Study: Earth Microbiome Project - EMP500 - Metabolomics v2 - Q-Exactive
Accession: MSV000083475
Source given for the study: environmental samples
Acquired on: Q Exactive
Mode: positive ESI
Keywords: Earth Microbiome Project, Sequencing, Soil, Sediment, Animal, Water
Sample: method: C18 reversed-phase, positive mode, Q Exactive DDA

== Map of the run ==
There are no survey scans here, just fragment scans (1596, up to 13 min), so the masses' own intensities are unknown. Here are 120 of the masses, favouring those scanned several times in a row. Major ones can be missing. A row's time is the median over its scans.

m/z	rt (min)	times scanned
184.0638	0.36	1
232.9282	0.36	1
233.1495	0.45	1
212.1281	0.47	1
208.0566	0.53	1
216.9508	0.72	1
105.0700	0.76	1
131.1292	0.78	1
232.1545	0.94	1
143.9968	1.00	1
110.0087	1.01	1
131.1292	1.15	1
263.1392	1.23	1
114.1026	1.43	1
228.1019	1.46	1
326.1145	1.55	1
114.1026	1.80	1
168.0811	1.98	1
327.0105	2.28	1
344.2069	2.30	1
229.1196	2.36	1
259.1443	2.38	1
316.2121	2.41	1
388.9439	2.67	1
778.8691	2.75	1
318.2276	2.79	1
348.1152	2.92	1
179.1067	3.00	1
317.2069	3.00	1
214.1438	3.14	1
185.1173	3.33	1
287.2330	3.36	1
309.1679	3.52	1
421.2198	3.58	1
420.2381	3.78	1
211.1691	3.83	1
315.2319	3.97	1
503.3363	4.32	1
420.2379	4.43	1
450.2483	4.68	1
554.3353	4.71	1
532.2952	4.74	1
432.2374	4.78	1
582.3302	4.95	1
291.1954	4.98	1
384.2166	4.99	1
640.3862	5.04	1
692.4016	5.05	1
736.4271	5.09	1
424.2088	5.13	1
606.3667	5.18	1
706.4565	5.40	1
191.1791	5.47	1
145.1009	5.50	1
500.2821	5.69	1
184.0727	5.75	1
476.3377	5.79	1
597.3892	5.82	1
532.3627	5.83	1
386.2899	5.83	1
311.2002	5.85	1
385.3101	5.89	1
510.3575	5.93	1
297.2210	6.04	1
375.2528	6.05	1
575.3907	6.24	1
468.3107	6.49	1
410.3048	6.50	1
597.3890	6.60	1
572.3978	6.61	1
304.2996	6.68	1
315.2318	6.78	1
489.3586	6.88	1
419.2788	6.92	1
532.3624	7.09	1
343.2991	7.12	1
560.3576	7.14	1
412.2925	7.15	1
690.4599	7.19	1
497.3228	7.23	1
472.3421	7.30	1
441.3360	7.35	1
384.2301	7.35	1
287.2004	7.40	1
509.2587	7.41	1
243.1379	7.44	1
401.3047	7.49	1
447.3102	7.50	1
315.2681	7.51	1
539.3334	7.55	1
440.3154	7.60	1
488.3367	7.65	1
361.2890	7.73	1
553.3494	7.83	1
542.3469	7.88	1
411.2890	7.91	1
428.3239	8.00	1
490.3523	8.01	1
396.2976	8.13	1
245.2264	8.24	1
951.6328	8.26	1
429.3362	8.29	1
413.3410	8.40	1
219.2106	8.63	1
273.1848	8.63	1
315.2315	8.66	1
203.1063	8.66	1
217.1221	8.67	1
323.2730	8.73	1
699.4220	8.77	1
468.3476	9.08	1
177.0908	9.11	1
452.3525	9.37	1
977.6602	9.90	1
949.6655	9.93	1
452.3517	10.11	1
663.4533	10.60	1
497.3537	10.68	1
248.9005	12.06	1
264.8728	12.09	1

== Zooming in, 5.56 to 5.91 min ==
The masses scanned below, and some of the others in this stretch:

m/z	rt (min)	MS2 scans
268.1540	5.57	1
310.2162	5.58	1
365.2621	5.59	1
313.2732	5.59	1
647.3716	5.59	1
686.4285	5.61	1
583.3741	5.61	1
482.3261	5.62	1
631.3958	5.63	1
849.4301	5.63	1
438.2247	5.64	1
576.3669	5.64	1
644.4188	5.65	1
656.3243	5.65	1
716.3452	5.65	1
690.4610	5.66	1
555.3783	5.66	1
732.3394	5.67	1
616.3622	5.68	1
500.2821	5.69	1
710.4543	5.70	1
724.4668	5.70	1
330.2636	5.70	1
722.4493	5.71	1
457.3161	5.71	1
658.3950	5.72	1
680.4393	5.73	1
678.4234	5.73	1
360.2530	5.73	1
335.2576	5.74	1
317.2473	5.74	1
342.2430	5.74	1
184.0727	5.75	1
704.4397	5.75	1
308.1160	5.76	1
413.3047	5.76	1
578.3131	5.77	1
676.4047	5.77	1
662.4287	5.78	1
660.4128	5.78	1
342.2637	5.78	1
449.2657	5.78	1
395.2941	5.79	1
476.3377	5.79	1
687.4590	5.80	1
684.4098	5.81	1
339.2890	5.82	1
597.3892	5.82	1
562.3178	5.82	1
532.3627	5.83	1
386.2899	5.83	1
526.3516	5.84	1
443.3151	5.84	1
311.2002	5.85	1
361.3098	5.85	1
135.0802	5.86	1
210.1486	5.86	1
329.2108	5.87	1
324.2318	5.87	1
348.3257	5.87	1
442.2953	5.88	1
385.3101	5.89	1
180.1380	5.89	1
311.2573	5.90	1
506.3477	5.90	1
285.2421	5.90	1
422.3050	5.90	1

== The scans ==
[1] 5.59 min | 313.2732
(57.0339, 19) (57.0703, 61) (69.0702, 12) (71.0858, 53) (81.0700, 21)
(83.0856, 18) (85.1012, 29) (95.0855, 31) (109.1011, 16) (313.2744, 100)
Composition C19H37O3+; not identified further.
Peak assignments:
57.0339 = C3H5O+
57.0703 = C4H9+
69.0702 = C5H9+
71.0858 = C5H11+
81.0700 = C6H9+
83.0856 = C6H11+
85.1012 = C6H13+
95.0855 = C7H11+
109.1011 = C8H13+
313.2744 = C19H37O3+ precursor

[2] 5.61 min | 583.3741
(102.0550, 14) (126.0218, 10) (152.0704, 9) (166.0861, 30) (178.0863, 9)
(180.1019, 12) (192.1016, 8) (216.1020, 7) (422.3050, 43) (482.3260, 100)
By mass alone: 152.0704 C8H10NO2+, 102.0550 C4H8NO2+. Ranked ion formulas (unconfirmed): C34H51N2O6+, score 0.45.

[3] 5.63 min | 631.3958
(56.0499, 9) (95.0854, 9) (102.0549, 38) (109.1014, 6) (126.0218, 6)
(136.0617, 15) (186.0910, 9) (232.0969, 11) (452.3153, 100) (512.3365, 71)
Ion formula probably C35H55N2O8+.
Peak assignments:
56.0499 = C3H6N+
95.0854 = C7H11+
102.0549 = C4H8NO2+
109.1014 = C8H13+
186.0910 = C12H12NO+
232.0969 = C13H14NO3+
452.3153 = C29H42NO3+
512.3365 = C31H46NO5+

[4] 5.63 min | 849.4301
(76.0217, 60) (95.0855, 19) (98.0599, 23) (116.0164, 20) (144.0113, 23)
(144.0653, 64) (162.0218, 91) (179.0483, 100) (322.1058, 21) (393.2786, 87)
By mass alone: 144.0653 C6H10NO3+, 98.0599 C5H8NO+, 95.0855 C7H11+.

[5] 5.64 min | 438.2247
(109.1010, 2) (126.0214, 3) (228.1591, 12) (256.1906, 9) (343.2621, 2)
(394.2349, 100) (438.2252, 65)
Ion formula probably C24H33NNaO5+. Another ion of the same compound would help confirm this.
Peak assignments:
228.1591 = C12H22NO3+
256.1906 = C14H26NO3+
394.2349 = C23H33NNaO3+ (CO2 lost)
438.2252 = C24H33NNaO5+ precursor

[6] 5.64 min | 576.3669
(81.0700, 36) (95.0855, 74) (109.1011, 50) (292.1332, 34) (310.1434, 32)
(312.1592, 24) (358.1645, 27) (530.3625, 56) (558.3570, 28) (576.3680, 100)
Precursor loses H2O to 558.3570, CH2O2 to 530.3625. Ranked ion formulas (unconfirmed): C36H50NO5+, score 0.83. Under C36H50NO5+: peaks explained: 558.3570 C36H48NO4+, 530.3625 C35H48NO3+, 358.1645 C20H24NO5+, 312.1592 C19H22NO3+, 310.1434 C19H20NO3+, 292.1332 C19H18NO2+, 109.1011 C8H13+, 95.0855 C7H11+, 81.0700 C6H9+.

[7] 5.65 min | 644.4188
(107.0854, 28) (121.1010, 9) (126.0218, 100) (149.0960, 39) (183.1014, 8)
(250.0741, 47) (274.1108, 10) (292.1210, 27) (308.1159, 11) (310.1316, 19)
Ion formula probably C34H62NO8S+. Another ion of the same compound would help confirm this.
Peak assignments:
107.0854 = C8H11+
126.0218 = C2H8NO3S+
149.0960 = C10H13O+
183.1014 = C10H15O3+
250.0741 = C9H16NO5S+
274.1108 = C12H20NO4S+
292.1210 = C12H22NO5S+
308.1159 = C12H22NO6S+
310.1316 = C12H24NO6S+

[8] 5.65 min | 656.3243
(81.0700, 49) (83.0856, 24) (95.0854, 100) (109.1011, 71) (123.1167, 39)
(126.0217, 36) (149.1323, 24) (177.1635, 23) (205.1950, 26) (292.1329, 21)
Ranked ion formulas (unconfirmed): C36H50NO8S+, score 0.70. Top candidate: [M+H]+ of C36H49NO8S. Under C36H50NO8S+: peaks explained: 292.1329 C19H18NO2+, 205.1950 C15H25+, 177.1635 C13H21+, 149.1323 C11H17+, 126.0217 C2H8NO3S+, 109.1011 C8H13+, 95.0854 C7H11+, 83.0856 C6H11+, 81.0700 C6H9+.

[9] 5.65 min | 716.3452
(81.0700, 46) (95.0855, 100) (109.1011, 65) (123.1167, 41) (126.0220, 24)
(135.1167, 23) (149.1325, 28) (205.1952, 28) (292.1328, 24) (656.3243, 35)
Precursor loses C2H4O2 to 656.3243. By mass alone: 149.1325 C11H17+, 109.1011 C8H13+, 95.0855 C7H11+, 81.0700 C6H9+. Ranked ion formulas (unconfirmed): C38H54NO10S+, score 0.42.

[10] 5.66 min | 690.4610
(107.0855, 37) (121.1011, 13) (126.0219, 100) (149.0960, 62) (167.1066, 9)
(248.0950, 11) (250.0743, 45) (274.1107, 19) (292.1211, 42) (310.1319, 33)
Ranked ion formulas (unconfirmed): C36H68NO9S+, score 0.77. Under C36H68NO9S+: assigned product ions: 310.1319 C12H24NO6S+, 292.1211 C12H22NO5S+, 274.1107 C12H20NO4S+, 250.0743 C9H16NO5S+, 248.0950 C10H18NO4S+, 167.1066 C10H15O2+, 149.0960 C10H13O+, 107.0855 C8H11+.

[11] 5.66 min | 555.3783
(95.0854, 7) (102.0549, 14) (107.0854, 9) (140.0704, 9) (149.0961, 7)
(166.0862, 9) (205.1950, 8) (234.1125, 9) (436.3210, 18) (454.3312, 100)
Ion formula probably C33H51N2O5+.
Peak assignments:
95.0854 = C7H11+
102.0549 = C4H8NO2+
107.0854 = C8H11+
140.0704 = C7H10NO2+
149.0961 = C10H13O+
166.0862 = C9H12NO2+
205.1950 = C15H25+
234.1125 = C13H16NO3+
436.3210 = C29H42NO2+
454.3312 = C29H44NO3+

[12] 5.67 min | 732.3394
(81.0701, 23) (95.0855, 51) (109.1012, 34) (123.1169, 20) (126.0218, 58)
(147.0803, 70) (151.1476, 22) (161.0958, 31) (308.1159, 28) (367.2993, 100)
By mass alone: 151.1476 C11H19+, 109.1012 C8H13+, 95.0855 C7H11+, 81.0701 C6H9+. Ranked ion formulas (unconfirmed): C42H54NO6S2+, score 0.39.

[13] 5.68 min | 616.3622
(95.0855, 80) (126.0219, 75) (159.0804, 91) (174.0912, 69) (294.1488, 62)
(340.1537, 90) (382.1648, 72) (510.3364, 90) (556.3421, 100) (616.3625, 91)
Precursor loses C2H4O2 to 556.3421. By mass alone: 95.0855 C7H11+. Ranked ion formulas (unconfirmed): C38H50NO6+, score 0.49.

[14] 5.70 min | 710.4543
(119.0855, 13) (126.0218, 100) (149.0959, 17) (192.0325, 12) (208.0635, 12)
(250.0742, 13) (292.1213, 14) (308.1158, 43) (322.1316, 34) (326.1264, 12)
By mass alone: 149.0959 C10H13O+, 119.0855 C9H11+.

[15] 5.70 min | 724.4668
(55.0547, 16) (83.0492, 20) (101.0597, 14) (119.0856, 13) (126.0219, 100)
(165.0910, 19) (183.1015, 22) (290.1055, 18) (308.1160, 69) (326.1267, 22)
By mass alone: 119.0856 C9H11+, 101.0597 C5H9O2+, 83.0492 C5H7O+, 55.0547 C4H7+. Ranked ion formulas (unconfirmed): C36H70NO11S+, score 0.26.

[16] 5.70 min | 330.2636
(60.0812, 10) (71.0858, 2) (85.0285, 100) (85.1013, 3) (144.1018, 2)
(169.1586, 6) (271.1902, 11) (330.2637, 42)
Fragments are those of a acylcarnitine. Mass fits CAR 11:0, C18H35NO4, as [M+H]+. The spectrum gives chain length, not branching or attachment site.
Peak assignments:
60.0812 = C3H10N+
85.0285 = C4H5O2+
169.1586 = C11H21O+
271.1902 = C15H27O4+ (C3H9N lost)
330.2637 = C18H36NO4+ precursor

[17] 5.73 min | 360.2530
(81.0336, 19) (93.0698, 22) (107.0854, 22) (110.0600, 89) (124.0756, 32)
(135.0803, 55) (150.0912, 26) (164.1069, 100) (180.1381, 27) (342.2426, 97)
C22H34NO3+; most likely C22H33NO3 as [M+H]+. No structure assigned.
Peak assignments:
81.0336 = C5H5O+
93.0698 = C7H9+
107.0854 = C8H11+
110.0600 = C6H8NO+
124.0756 = C7H10NO+
135.0803 = C9H11O+
150.0912 = C9H12NO+
164.1069 = C10H14NO+
180.1381 = C11H18NO+
342.2426 = C22H32NO2+ (H2O lost)

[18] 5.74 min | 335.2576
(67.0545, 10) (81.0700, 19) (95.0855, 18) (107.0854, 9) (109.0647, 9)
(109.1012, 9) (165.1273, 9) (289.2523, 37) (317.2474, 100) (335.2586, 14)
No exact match. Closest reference: FA 18:2;O3 ([M+H-2H2O]+ 293.2111), shifted by +42.0470 (+C3H6). Ion formula C21H35O3+. Reads as C3H6 more (longer chain). Treat the relationship as a lead only.
Peak assignments:
67.0545 = C5H7+
81.0700 = C6H9+
95.0855 = C7H11+
107.0854 = C8H11+
109.0647 = C7H9O+
109.1012 = C8H13+
165.1273 = C11H17O+
289.2523 = C20H33O+ (CH2O2 lost)
317.2474 = C21H33O2+ (H2O lost)
335.2586 = C21H35O3+ precursor

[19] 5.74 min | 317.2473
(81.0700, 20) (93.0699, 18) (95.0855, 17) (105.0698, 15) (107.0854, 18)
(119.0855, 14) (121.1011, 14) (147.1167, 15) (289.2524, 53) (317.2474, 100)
Composition C21H33O2+; not identified further.
Peak assignments:
81.0700 = C6H9+
93.0699 = C7H9+
95.0855 = C7H11+
105.0698 = C8H9+
107.0854 = C8H11+
119.0855 = C9H11+
147.1167 = C11H15+
289.2524 = C20H33O+ (CO lost)
317.2474 = C21H33O2+ precursor

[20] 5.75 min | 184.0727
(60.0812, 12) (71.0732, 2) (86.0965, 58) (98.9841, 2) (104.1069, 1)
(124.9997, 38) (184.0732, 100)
Composition C5H15NO4P+; not identified further.
Peak assignments:
60.0812 = C3H10N+
86.0965 = C5H12N+ (H3PO4 lost)
98.9841 = H4O4P+ (C5H11N lost)
124.9997 = C2H6O4P+ (C3H9N lost)
184.0732 = C5H15NO4P+ precursor

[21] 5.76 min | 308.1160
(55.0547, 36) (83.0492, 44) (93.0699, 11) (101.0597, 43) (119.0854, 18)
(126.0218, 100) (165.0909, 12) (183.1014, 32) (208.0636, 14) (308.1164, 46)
Ion formula probably C12H22NO6S+.
Peak assignments:
55.0547 = C4H7+
83.0492 = C5H7O+
93.0699 = C7H9+
101.0597 = C5H9O2+
119.0854 = C9H11+
126.0218 = C2H8NO3S+
165.0909 = C10H13O2+
183.1014 = C10H15O3+
208.0636 = C7H14NO4S+
308.1164 = C12H22NO6S+ precursor

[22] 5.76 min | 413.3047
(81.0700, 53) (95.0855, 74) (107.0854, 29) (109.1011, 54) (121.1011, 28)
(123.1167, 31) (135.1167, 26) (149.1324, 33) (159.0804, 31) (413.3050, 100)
Composition C27H41O3+; not identified further.
Peak assignments:
81.0700 = C6H9+
95.0855 = C7H11+
107.0854 = C8H11+
109.1011 = C8H13+
149.1324 = C11H17+
159.0804 = C11H11O+
413.3050 = C27H41O3+ precursor

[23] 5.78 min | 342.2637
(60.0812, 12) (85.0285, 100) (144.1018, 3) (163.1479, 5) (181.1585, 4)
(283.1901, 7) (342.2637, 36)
[M+H]+ of CAR 12:1, C19H35NO4 (rule-based lipid annotation). Double-bond position and branching are not determined.
Peak assignments:
60.0812 = C3H10N+
85.0285 = C4H5O2+
163.1479 = C12H19+
283.1901 = C16H27O4+ (C3H9N lost)
342.2637 = C19H36NO4+ precursor

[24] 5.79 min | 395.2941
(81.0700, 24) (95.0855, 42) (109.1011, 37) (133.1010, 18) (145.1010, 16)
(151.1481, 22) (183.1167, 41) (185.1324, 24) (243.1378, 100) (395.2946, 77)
Composition C27H39O2+; not identified further.
Peak assignments:
81.0700 = C6H9+
95.0855 = C7H11+
109.1011 = C8H13+
145.1010 = C11H13+
151.1481 = C11H19+
183.1167 = C14H15+
185.1324 = C14H17+
243.1378 = C16H19O2+
395.2946 = C27H39O2+ precursor

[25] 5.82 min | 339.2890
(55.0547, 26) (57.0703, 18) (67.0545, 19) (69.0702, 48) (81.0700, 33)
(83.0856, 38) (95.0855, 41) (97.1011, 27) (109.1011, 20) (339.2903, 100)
C21H39O3+; most likely C21H40O4 as [M+H-H2O]+. No structure assigned.
Peak assignments:
55.0547 = C4H7+
57.0703 = C4H9+
67.0545 = C5H7+
69.0702 = C5H9+
81.0700 = C6H9+
83.0856 = C6H11+
95.0855 = C7H11+
97.1011 = C7H13+
109.1011 = C8H13+
339.2903 = C21H39O3+ precursor

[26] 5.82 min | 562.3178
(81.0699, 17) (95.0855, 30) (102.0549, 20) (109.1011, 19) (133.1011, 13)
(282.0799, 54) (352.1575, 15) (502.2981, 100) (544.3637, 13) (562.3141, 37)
Precursor loses C2H4O2 to 502.2981. By mass alone: 109.1011 C8H13+, 102.0549 C4H8NO2+, 95.0855 C7H11+, 81.0699 C6H9+.

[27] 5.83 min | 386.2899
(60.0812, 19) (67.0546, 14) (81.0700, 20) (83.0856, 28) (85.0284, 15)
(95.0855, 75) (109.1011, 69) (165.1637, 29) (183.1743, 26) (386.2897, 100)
Composition C21H40NO5+; not identified further.
Peak assignments:
60.0812 = C3H10N+
67.0546 = C5H7+
81.0700 = C6H9+
83.0856 = C6H11+
85.0284 = C4H5O2+
95.0855 = C7H11+
109.1011 = C8H13+
165.1637 = C12H21+
183.1743 = C12H23O+
386.2897 = C21H40NO5+ precursor

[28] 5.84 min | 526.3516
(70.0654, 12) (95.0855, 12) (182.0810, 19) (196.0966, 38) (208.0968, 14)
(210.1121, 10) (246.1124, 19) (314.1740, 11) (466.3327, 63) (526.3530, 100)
Ion formula probably C32H48NO5+.
Peak assignments:
70.0654 = C4H8N+
95.0855 = C7H11+
182.0810 = C9H12NO3+
196.0966 = C10H14NO3+
208.0968 = C11H14NO3+
210.1121 = C11H16NO3+
246.1124 = C14H16NO3+
314.1740 = C19H24NO3+
466.3327 = C30H44NO3+ (C2H4O2 lost)
526.3530 = C32H48NO5+ precursor

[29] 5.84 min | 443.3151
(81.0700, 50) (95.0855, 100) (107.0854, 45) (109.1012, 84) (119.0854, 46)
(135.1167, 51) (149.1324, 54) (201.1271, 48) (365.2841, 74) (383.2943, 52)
Composition C28H43O4+; not identified further.
Peak assignments:
81.0700 = C6H9+
95.0855 = C7H11+
107.0854 = C8H11+
109.1012 = C8H13+
119.0854 = C9H11+
149.1324 = C11H17+
201.1271 = C14H17O+
365.2841 = C26H37O+ (C2H6O3 lost)
383.2943 = C26H39O2+ (C2H4O2 lost)

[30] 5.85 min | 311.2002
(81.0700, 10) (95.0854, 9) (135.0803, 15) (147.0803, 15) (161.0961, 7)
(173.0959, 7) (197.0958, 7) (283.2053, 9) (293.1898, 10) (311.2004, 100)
Composition C21H27O2+; not identified further.
Peak assignments:
81.0700 = C6H9+
95.0854 = C7H11+
135.0803 = C9H11O+
147.0803 = C10H11O+
161.0961 = C11H13O+
173.0959 = C12H13O+
197.0958 = C14H13O+
283.2053 = C20H27O+ (CO lost)
293.1898 = C21H25O+ (H2O lost)
311.2004 = C21H27O2+ precursor

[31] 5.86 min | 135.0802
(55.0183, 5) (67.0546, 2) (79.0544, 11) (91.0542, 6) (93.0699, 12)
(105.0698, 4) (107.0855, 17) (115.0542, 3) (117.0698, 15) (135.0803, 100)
Composition C9H11O+; not identified further.
Peak assignments:
55.0183 = C3H3O+ (C6H8 lost)
67.0546 = C5H7+ (C4H4O lost)
79.0544 = C6H7+ (C3H4O lost)
91.0542 = C7H7+ (C2H4O lost)
93.0699 = C7H9+ (C2H2O lost)
105.0698 = C8H9+ (CH2O lost)
107.0855 = C8H11+ (CO lost)
117.0698 = C9H9+ (H2O lost)
135.0803 = C9H11O+ precursor

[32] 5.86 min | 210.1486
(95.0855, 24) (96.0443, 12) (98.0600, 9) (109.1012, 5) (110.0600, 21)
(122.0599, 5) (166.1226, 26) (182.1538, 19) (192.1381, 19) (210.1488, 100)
Composition C12H20NO2+; not identified further.
Peak assignments:
95.0855 = C7H11+
96.0443 = C5H6NO+
98.0600 = C5H8NO+
109.1012 = C8H13+
110.0600 = C6H8NO+
122.0599 = C7H8NO+ (C5H12O lost)
166.1226 = C10H16NO+ (C2H4O lost)
182.1538 = C11H20NO+ (CO lost)
192.1381 = C12H18NO+ (H2O lost)
210.1488 = C12H20NO2+ precursor

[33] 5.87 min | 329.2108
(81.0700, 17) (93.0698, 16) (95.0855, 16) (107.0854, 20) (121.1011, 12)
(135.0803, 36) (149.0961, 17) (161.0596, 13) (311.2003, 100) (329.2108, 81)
Composition C21H29O3+; not identified further.
Peak assignments:
81.0700 = C6H9+
93.0698 = C7H9+
95.0855 = C7H11+
107.0854 = C8H11+
135.0803 = C9H11O+
149.0961 = C10H13O+
161.0596 = C10H9O2+
311.2003 = C21H27O2+ (H2O lost)
329.2108 = C21H29O3+ precursor

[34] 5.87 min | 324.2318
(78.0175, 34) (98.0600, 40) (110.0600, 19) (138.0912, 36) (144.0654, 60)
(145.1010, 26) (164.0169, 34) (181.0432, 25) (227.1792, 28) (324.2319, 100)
By mass alone: 145.1010 C11H13+, 138.0912 C8H12NO+, 110.0600 C6H8NO+, 98.0600 C5H8NO+.

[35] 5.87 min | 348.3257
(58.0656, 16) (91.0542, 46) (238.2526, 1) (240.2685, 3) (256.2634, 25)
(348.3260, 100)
Composition C23H42NO+; not identified further.
Peak assignments:
58.0656 = C3H8N+
91.0542 = C7H7+
240.2685 = C16H34N+
256.2634 = C16H34NO+ (C7H8 lost)
348.3260 = C23H42NO+ precursor

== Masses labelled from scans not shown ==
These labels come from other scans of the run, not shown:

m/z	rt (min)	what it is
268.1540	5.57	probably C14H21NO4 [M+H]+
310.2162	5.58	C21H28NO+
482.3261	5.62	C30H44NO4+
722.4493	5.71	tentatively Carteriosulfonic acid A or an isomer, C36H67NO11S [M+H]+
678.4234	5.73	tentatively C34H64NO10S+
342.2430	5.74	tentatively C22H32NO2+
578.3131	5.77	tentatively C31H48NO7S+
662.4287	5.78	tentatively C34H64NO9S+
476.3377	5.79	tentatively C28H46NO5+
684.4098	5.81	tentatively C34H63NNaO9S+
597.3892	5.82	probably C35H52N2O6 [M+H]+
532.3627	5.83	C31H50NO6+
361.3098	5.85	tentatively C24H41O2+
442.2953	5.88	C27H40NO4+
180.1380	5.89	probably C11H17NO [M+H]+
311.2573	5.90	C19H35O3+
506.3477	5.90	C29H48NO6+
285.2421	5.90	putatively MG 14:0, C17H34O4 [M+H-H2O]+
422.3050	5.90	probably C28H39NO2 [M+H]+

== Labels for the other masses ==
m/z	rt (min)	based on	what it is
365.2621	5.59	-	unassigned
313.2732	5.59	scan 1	C19H37O3+
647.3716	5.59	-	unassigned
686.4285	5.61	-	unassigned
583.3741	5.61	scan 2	unassigned
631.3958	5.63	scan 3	tentatively C35H55N2O8+
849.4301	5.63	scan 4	unassigned
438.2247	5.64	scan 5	tentatively C24H33NNaO5+
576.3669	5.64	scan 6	unassigned
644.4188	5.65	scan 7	tentatively C34H62NO8S+
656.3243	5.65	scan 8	unassigned
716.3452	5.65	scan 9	unassigned
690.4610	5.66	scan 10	unassigned
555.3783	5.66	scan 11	tentatively C33H51N2O5+
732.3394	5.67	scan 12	unassigned
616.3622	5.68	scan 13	unassigned
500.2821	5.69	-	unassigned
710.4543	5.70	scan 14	unassigned
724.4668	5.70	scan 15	unassigned
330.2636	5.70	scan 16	CAR 11:0, C18H35NO4 [M+H]+
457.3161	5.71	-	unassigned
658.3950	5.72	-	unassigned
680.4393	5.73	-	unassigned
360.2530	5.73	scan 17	probably C22H33NO3 [M+H]+
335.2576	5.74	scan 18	C21H35O3+
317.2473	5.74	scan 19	C21H33O2+
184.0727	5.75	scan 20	C5H15NO4P+
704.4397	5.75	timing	probably [M+H-H2O]+ of the molecule that gives 722.4493 (tentatively Carteriosulfonic acid A or an isomer)
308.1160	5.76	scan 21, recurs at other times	tentatively C12H22NO6S+ (perhaps background, or a peak's tail)
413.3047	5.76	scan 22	C27H41O3+
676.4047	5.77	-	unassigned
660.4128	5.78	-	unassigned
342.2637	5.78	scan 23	CAR 12:1, C19H35NO4 [M+H]+
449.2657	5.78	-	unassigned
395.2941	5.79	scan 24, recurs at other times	C27H39O2+ (perhaps background, or a peak's tail)
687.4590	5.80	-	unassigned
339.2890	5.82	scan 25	probably C21H40O4 [M+H-H2O]+
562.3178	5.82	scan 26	unassigned
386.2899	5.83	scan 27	C21H40NO5+
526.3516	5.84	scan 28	tentatively C32H48NO5+
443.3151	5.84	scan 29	C28H43O4+
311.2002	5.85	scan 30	C21H27O2+
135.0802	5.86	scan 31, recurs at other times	C9H11O+ (perhaps background, or a peak's tail)
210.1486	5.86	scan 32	C12H20NO2+
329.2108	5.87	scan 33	C21H29O3+
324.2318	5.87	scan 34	unassigned
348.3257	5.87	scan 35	C23H42NO+
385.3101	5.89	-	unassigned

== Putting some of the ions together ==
- At 5.71 min, 2 masses probably come from one molecule, tentatively Carteriosulfonic acid A or an isomer (C36H67NO11S): 722.4493 [M+H]+ and 704.4397 [M+H-H2O]+.